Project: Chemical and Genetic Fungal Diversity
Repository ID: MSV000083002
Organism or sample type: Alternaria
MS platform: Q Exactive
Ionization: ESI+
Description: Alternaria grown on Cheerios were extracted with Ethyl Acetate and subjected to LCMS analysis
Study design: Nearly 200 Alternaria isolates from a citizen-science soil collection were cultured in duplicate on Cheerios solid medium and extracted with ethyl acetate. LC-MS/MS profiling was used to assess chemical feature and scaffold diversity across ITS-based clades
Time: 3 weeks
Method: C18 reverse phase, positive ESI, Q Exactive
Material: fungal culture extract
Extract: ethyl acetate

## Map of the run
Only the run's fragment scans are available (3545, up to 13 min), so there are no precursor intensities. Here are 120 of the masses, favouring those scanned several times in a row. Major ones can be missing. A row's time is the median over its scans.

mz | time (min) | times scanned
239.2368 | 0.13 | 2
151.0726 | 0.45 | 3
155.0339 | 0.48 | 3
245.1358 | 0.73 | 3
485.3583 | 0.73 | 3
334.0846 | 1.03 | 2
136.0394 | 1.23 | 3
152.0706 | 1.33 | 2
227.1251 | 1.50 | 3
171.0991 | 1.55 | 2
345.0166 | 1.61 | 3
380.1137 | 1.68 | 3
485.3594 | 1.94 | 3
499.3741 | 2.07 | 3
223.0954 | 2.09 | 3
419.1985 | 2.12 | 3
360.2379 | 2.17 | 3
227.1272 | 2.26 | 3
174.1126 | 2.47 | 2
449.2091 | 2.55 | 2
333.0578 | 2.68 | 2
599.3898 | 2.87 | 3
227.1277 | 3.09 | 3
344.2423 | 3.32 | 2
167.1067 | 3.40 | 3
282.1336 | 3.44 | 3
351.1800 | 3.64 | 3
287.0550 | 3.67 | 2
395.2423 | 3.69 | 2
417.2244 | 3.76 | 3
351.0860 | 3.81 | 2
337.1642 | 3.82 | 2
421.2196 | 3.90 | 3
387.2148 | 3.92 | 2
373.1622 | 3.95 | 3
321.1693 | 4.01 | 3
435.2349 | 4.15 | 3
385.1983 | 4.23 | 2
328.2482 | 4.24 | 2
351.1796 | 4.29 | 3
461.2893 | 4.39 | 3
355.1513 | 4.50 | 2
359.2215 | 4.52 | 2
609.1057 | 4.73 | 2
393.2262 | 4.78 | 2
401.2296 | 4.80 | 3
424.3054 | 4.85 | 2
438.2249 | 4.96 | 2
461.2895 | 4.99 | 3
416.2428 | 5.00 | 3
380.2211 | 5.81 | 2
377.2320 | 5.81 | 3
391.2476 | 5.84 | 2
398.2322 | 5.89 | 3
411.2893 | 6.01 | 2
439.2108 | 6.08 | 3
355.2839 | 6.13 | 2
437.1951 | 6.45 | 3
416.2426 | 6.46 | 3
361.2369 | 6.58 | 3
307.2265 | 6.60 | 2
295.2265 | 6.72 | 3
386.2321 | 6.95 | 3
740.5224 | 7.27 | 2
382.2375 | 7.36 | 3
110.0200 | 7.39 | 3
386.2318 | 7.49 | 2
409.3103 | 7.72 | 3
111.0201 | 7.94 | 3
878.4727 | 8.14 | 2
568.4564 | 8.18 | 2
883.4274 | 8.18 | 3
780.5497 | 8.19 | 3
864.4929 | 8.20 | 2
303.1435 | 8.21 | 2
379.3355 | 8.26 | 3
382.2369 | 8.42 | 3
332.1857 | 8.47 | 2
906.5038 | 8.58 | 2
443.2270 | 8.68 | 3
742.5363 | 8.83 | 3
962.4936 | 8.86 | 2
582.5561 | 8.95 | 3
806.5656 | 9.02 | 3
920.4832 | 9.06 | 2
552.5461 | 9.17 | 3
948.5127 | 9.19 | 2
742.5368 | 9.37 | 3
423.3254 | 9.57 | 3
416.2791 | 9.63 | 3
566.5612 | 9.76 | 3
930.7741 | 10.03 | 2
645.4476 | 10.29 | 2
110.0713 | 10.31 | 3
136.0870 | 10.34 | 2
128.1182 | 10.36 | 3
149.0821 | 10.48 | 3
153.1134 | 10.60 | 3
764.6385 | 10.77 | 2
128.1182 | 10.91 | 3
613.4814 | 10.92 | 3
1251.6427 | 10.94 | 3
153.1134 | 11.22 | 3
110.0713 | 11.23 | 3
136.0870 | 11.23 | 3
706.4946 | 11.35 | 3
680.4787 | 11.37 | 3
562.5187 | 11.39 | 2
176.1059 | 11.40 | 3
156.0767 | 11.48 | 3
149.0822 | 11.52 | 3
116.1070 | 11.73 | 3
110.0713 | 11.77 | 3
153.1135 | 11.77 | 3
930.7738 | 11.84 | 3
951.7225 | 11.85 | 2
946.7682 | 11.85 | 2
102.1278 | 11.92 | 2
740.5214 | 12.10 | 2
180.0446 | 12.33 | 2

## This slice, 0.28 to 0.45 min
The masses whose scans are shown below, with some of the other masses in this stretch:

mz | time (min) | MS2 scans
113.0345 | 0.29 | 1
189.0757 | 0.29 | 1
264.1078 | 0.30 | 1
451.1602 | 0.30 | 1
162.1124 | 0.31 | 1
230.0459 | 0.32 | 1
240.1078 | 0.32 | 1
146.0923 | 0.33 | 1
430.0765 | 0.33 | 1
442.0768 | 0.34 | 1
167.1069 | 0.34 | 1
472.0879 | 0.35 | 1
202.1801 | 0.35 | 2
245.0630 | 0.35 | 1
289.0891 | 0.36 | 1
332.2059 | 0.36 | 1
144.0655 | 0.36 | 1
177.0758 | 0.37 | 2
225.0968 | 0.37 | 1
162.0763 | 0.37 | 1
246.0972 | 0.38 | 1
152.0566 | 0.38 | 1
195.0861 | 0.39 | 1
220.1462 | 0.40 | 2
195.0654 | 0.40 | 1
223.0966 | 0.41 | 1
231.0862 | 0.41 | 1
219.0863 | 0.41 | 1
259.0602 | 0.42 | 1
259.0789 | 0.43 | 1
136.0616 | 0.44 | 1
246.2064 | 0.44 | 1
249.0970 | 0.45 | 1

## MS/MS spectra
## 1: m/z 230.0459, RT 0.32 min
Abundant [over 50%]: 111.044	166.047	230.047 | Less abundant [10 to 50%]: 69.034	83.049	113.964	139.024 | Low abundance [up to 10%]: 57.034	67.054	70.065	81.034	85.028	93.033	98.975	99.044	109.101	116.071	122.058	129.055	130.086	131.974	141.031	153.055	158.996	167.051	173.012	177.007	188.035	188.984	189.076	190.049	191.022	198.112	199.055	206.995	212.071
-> Ion C7H13NNaO4S+, likely [M+Na]+ of C7H13NO4S; structure open. This scan alone may not settle the call. (p = 0.89).
Peaks: 57.034 C3H5O+ (C4H8NNaO3S lost); 67.054 C5H7+ (C2H6NNaO4S lost); 69.034 C4H5O+ (C3H8NNaO3S lost); 70.065 C4H8N+ (C3H5NaO4S lost); 83.049 C5H7O+ (C2H6NNaO3S lost); 93.033 C6H5O+; 98.975 H3O4S+ (C7H10NNa lost); 111.044 C6H7O2+; 113.964 C3NO2S+; 116.071 C5H10NO2+ (C2H3NaO2S lost); 122.058 C5H9NNaO+ (C2H4O3S lost); 129.055 C6H9O3+ (CH4NNaOS lost); 130.086 C6H12NO2+ (CHNaO2S lost); 131.974 C3H2NO3S+; 166.047 C6H9NNaO3+ (CH4OS lost); 230.047 C7H13NNaO4S+ (precursor)

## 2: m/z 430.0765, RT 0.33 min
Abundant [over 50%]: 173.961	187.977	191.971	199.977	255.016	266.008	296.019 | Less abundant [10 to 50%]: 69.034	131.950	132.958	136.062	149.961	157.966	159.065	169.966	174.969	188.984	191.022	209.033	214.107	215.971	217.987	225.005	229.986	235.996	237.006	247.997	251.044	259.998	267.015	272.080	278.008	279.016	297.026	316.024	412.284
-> Fragments with one fitting formula: 159.065 C7H11O4+, 136.062 C5H6N5+, 69.034 C4H5O+. No confident formula. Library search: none.

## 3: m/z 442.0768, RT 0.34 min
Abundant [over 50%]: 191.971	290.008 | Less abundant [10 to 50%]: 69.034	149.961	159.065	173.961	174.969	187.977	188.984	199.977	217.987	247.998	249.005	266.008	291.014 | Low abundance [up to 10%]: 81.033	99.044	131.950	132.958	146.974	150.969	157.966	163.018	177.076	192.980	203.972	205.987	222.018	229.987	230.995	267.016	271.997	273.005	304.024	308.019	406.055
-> Fragments with one fitting formula: 159.065 C7H11O4+, 99.044 C5H7O2+, 81.033 C5H5O+, 69.034 C4H5O+. No confident formula. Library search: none.

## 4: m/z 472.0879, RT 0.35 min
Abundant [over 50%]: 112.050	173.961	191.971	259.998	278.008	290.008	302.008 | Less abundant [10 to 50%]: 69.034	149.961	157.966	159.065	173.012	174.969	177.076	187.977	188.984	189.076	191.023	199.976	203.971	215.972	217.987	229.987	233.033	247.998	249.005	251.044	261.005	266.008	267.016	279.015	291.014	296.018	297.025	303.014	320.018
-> Reads as iron adduct ion (FeC16H24N4O9+). (p = 0.51)

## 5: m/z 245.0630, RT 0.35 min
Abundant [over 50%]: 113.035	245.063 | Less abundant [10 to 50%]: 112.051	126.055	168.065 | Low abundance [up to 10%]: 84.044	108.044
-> Ion formula C8H14NaO7+; adduct and structure open. This ion alone may not settle the call. Much of the strong signal is not assigned to this ion.

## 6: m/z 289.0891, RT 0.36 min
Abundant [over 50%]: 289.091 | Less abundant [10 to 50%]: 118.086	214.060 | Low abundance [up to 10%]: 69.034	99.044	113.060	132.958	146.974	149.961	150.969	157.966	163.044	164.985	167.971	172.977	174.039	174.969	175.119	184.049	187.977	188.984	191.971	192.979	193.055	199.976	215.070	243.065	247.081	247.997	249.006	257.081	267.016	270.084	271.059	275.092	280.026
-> Fragments with one fitting formula: 118.086 C5H12NO2+, 113.060 C6H9O2+, 99.044 C5H7O2+, 69.034 C4H5O+. No confident formula. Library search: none.

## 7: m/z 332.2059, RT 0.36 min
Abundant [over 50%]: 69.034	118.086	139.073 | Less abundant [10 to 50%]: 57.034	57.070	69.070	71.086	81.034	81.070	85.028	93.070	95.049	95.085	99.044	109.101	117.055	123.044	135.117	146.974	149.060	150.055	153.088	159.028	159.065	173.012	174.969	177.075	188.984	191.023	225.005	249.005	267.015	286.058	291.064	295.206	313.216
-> Ion formula probably C16H30NO6+. This scan alone may not settle the call. (p = 0.79).
Peaks: 57.034 C3H5O+; 57.070 C4H9+; 69.034 C4H5O+; 69.070 C5H9+; 71.086 C5H11+; 81.034 C5H5O+; 81.070 C6H9+; 85.028 C4H5O2+; 93.070 C7H9+; 95.049 C6H7O+; 95.085 C7H11+; 99.044 C5H7O2+; 109.101 C8H13+; 117.055 C5H9O3+; 123.044 C7H7O2+; 135.117 C10H15+ (C6H15NO6 lost); 149.060 C9H9O2+; 150.055 C8H8NO2+; 159.028 C6H7O5+ (C10H23NO lost); 159.065 C7H11O4+ (C9H19NO2 lost); 177.075 C7H13O5+ (C9H17NO lost)

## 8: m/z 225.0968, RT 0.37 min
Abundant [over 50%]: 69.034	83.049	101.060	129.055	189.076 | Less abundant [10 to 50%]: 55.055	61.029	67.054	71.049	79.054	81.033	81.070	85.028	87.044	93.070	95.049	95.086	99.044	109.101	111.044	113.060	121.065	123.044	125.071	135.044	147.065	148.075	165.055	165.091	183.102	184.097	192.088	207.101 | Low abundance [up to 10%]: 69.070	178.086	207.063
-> Ion C8H17O7+, likely [M+H]+ of C8H16O7; structure open. (p = 0.99).
Peaks: 55.055 C4H7+ (C4H10O7 lost); 61.029 C2H5O2+ (C6H12O5 lost); 67.054 C5H7+; 69.034 C4H5O+; 69.070 C5H9+ (C3H8O7 lost); 71.049 C4H7O+ (C4H10O6 lost); 79.054 C6H7+; 81.033 C5H5O+; 81.070 C6H9+; 83.049 C5H7O+; 85.028 C4H5O2+; 87.044 C4H7O2+ (C4H10O5 lost); 93.070 C7H9+; 95.049 C6H7O+; 95.086 C7H11+; 99.044 C5H7O2+; 101.060 C5H9O2+ (C3H8O5 lost); 111.044 C6H7O2+; 113.060 C6H9O2+; 123.044 C7H7O2+; 129.055 C6H9O3+; 135.044 C8H7O2+; 147.065 C6H11O4+ (C2H6O3 lost); 189.076 C8H13O5+ (2 H2O lost)

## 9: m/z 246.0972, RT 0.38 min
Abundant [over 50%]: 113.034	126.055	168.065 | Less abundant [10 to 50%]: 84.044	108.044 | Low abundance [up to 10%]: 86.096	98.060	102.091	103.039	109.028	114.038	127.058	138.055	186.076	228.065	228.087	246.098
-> Ion formula C10H16NO6+; adduct and structure open. (p = 1.00). Class: Organooxygen compounds.
Peaks: 84.044 C4H6NO+ (C6H10O5 lost); 86.096 C5H12N+ (C5H4O6 lost); 98.060 C5H8NO+ (C5H8O5 lost); 102.091 C5H12NO+ (C5H4O5 lost); 103.039 C4H7O3+ (C6H9NO3 lost); 108.044 C6H6NO+ (C4H10O5 lost); 109.028 C6H5O2+ (C4H11NO4 lost); 126.055 C6H8NO2+ (C4H8O4 lost); 138.055 C7H8NO2+ (C3H8O4 lost); 168.065 C8H10NO3+ (C2H6O3 lost); 246.098 C10H16NO6+ (precursor)

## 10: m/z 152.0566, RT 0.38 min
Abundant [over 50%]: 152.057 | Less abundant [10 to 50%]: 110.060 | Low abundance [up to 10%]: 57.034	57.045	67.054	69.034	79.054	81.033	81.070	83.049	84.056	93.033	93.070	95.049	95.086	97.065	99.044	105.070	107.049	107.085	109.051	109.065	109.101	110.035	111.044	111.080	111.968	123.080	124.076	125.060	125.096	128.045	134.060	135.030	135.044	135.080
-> Ion formula probably C5H6N5O+.

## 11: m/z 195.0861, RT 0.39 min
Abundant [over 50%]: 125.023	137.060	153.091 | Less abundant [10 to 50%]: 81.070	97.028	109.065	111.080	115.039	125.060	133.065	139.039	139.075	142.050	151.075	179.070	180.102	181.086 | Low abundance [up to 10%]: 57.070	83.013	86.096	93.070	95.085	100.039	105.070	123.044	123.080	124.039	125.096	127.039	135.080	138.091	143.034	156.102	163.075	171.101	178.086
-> Ion formula probably C7H15O6+. This scan alone may not settle the call. Much of the strong signal is not assigned to this ion.

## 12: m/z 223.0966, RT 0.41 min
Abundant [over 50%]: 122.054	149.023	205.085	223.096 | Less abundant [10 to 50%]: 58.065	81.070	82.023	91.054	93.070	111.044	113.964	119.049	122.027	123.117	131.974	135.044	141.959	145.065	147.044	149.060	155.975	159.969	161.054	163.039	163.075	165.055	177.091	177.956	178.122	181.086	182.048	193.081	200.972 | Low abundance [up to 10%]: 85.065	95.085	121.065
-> Ion C12H15O4+, likely [M+H]+ of C12H14O4; structure open.

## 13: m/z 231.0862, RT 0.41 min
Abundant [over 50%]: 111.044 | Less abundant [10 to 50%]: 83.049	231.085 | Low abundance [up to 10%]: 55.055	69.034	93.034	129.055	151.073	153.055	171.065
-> Level 3: related to the [M+H-H2O]+ ion of Quinic acid, O=C(O)C1(O)CC(O)C(O)C(O)C1, with +C3H4O (+56.0262 Da). Ion formula C10H15O6+. The formula is firmer than the structure.
Peaks: 55.055 C4H7+ (C6H8O6 lost); 69.034 C4H5O+ (C6H10O5 lost); 83.049 C5H7O+ (C5H8O5 lost); 93.034 C6H5O+ (C4H10O5 lost); 111.044 C6H7O2+ (C4H8O4 lost); 129.055 C6H9O3+ (C4H6O3 lost); 153.055 C8H9O3+ (C2H6O3 lost); 171.065 C8H11O4+ (C2H4O2 lost); 231.085 C10H15O6+ (precursor)

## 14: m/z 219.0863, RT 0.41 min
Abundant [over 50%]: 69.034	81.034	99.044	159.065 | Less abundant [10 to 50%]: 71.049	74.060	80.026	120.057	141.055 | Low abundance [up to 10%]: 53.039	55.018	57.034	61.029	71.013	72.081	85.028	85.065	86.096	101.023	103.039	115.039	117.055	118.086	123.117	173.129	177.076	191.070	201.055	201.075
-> Ion C9H15O6+, likely [M+H]+ of C9H14O6; structure open. (p = 0.96).
Peaks: 53.039 C4H5+ (C5H10O6 lost); 55.018 C3H3O+ (C6H12O5 lost); 57.034 C3H5O+ (C6H10O5 lost); 69.034 C4H5O+ (C5H10O5 lost); 71.049 C4H7O+ (C5H8O5 lost); 80.026 C5H4O+•; 81.034 C5H5O+ (C4H10O5 lost); 99.044 C5H7O2+ (C4H8O4 lost); 101.023 C4H5O3+ (C5H10O3 lost); 103.039 C4H7O3+ (C5H8O3 lost); 117.055 C5H9O3+ (C4H6O3 lost); 120.057 C8H8O+•; 141.055 C7H9O3+ (C2H6O3 lost); 159.065 C7H11O4+ (C2H4O2 lost); 177.076 C7H13O5+ (C2H2O lost)

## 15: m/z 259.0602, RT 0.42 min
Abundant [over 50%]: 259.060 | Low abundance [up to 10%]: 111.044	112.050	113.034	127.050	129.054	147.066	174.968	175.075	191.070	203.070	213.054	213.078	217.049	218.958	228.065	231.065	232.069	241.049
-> Ion formula probably C14H11O5+. (p = 0.65).
Possible structures for C14H10O5 [M+H]+ (probability): 0.06 Cc1c2cc(O)c(=O)cc-2oc2cc(O)c(O)cc12; 0.04 Alternariol, Cc1cc(O)cc2oc(=O)c3c(O)cc(O)cc3c12; 0.04 9-hydroxy-7-methoxy-1H-benzo[g]isochromene-5,10-dione, COc1cc(O)c2c(c1)C(=O)C1=C(COC=C1)C2=O; 0.03 CC1=C(C)C(=O)c2c(cc(C=O)c(O)c2C=O)C1=O; 0.83 something else
Peaks: 111.044 C6H7O2+ (C8H4O3 lost); 175.075 C11H11O2+ (C3O3 lost); 203.070 C12H11O3+ (C2O2 lost); 213.054 C13H9O3+ (CH2O2 lost); 217.049 C12H9O4+ (C2H2O lost); 231.065 C13H11O4+ (CO lost); 241.049 C14H9O4+ (H2O lost); 259.060 C14H11O5+ (precursor)

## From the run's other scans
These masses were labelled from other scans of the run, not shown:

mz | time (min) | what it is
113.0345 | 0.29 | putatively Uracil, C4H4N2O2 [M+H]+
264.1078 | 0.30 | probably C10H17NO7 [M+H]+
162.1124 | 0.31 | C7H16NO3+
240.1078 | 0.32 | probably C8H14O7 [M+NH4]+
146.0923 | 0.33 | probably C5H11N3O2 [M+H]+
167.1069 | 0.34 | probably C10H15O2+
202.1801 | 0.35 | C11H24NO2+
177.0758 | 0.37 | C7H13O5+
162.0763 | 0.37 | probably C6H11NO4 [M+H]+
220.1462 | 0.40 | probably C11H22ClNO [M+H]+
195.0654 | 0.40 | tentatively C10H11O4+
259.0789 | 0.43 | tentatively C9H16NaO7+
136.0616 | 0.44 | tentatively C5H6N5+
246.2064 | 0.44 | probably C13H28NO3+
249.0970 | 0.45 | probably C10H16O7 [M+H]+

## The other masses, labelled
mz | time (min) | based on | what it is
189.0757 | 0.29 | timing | probably [M+H-2H2O]+ of the molecule that gives 225.0968 (C8H16O7)
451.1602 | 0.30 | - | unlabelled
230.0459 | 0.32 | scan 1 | probably C7H13NO4S [M+Na]+
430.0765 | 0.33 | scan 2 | unlabelled
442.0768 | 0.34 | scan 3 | unlabelled
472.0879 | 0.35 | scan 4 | probably an iron adduct ion
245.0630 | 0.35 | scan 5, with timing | probably [M+Na]+ of the molecule that gives 240.1078 (C8H14O7)
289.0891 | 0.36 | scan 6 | unlabelled
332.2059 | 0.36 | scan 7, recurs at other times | tentatively C16H30NO6+ (perhaps background, or a peak's tail)
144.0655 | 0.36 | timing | probably [M+H-H2O]+ of the molecule that gives 162.0763 (C6H11NO4)
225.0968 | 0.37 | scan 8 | probably C8H16O7 [M+H]+
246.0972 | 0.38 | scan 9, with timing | probably [M+H-H2O]+ of the molecule that gives 264.1078 (C10H17NO7)
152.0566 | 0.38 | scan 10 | tentatively C5H6N5O+
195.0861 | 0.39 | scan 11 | tentatively C7H15O6+ (the spectrum may be mixed)
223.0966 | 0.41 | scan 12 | probably C12H14O4 [M+H]+
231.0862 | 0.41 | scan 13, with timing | probably [M+H-H2O]+ of the molecule that gives 249.0970 (C10H16O7)
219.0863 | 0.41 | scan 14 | probably C9H14O6 [M+H]+
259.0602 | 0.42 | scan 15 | tentatively C14H11O5+

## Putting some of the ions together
- At 0.30 min, 2 masses probably come from one molecule, C10H17NO7: 264.1078 [M+H]+ and 246.0972 [M+H-H2O]+.
- At 0.32 min, 2 masses probably come from one molecule, C8H14O7: 240.1078 [M+NH4]+ and 245.0630 [M+Na]+.
- At 0.37 min, 2 masses probably come from one molecule, C8H16O7: 225.0968 [M+H]+ and 189.0757 [M+H-2H2O]+.
- At 0.37 min, 2 masses probably come from one molecule, C6H11NO4: 162.0763 [M+H]+ and 144.0655 [M+H-H2O]+.
- At 0.45 min, 2 masses probably come from one molecule, C10H16O7: 249.0970 [M+H]+ and 231.0862 [M+H-H2O]+.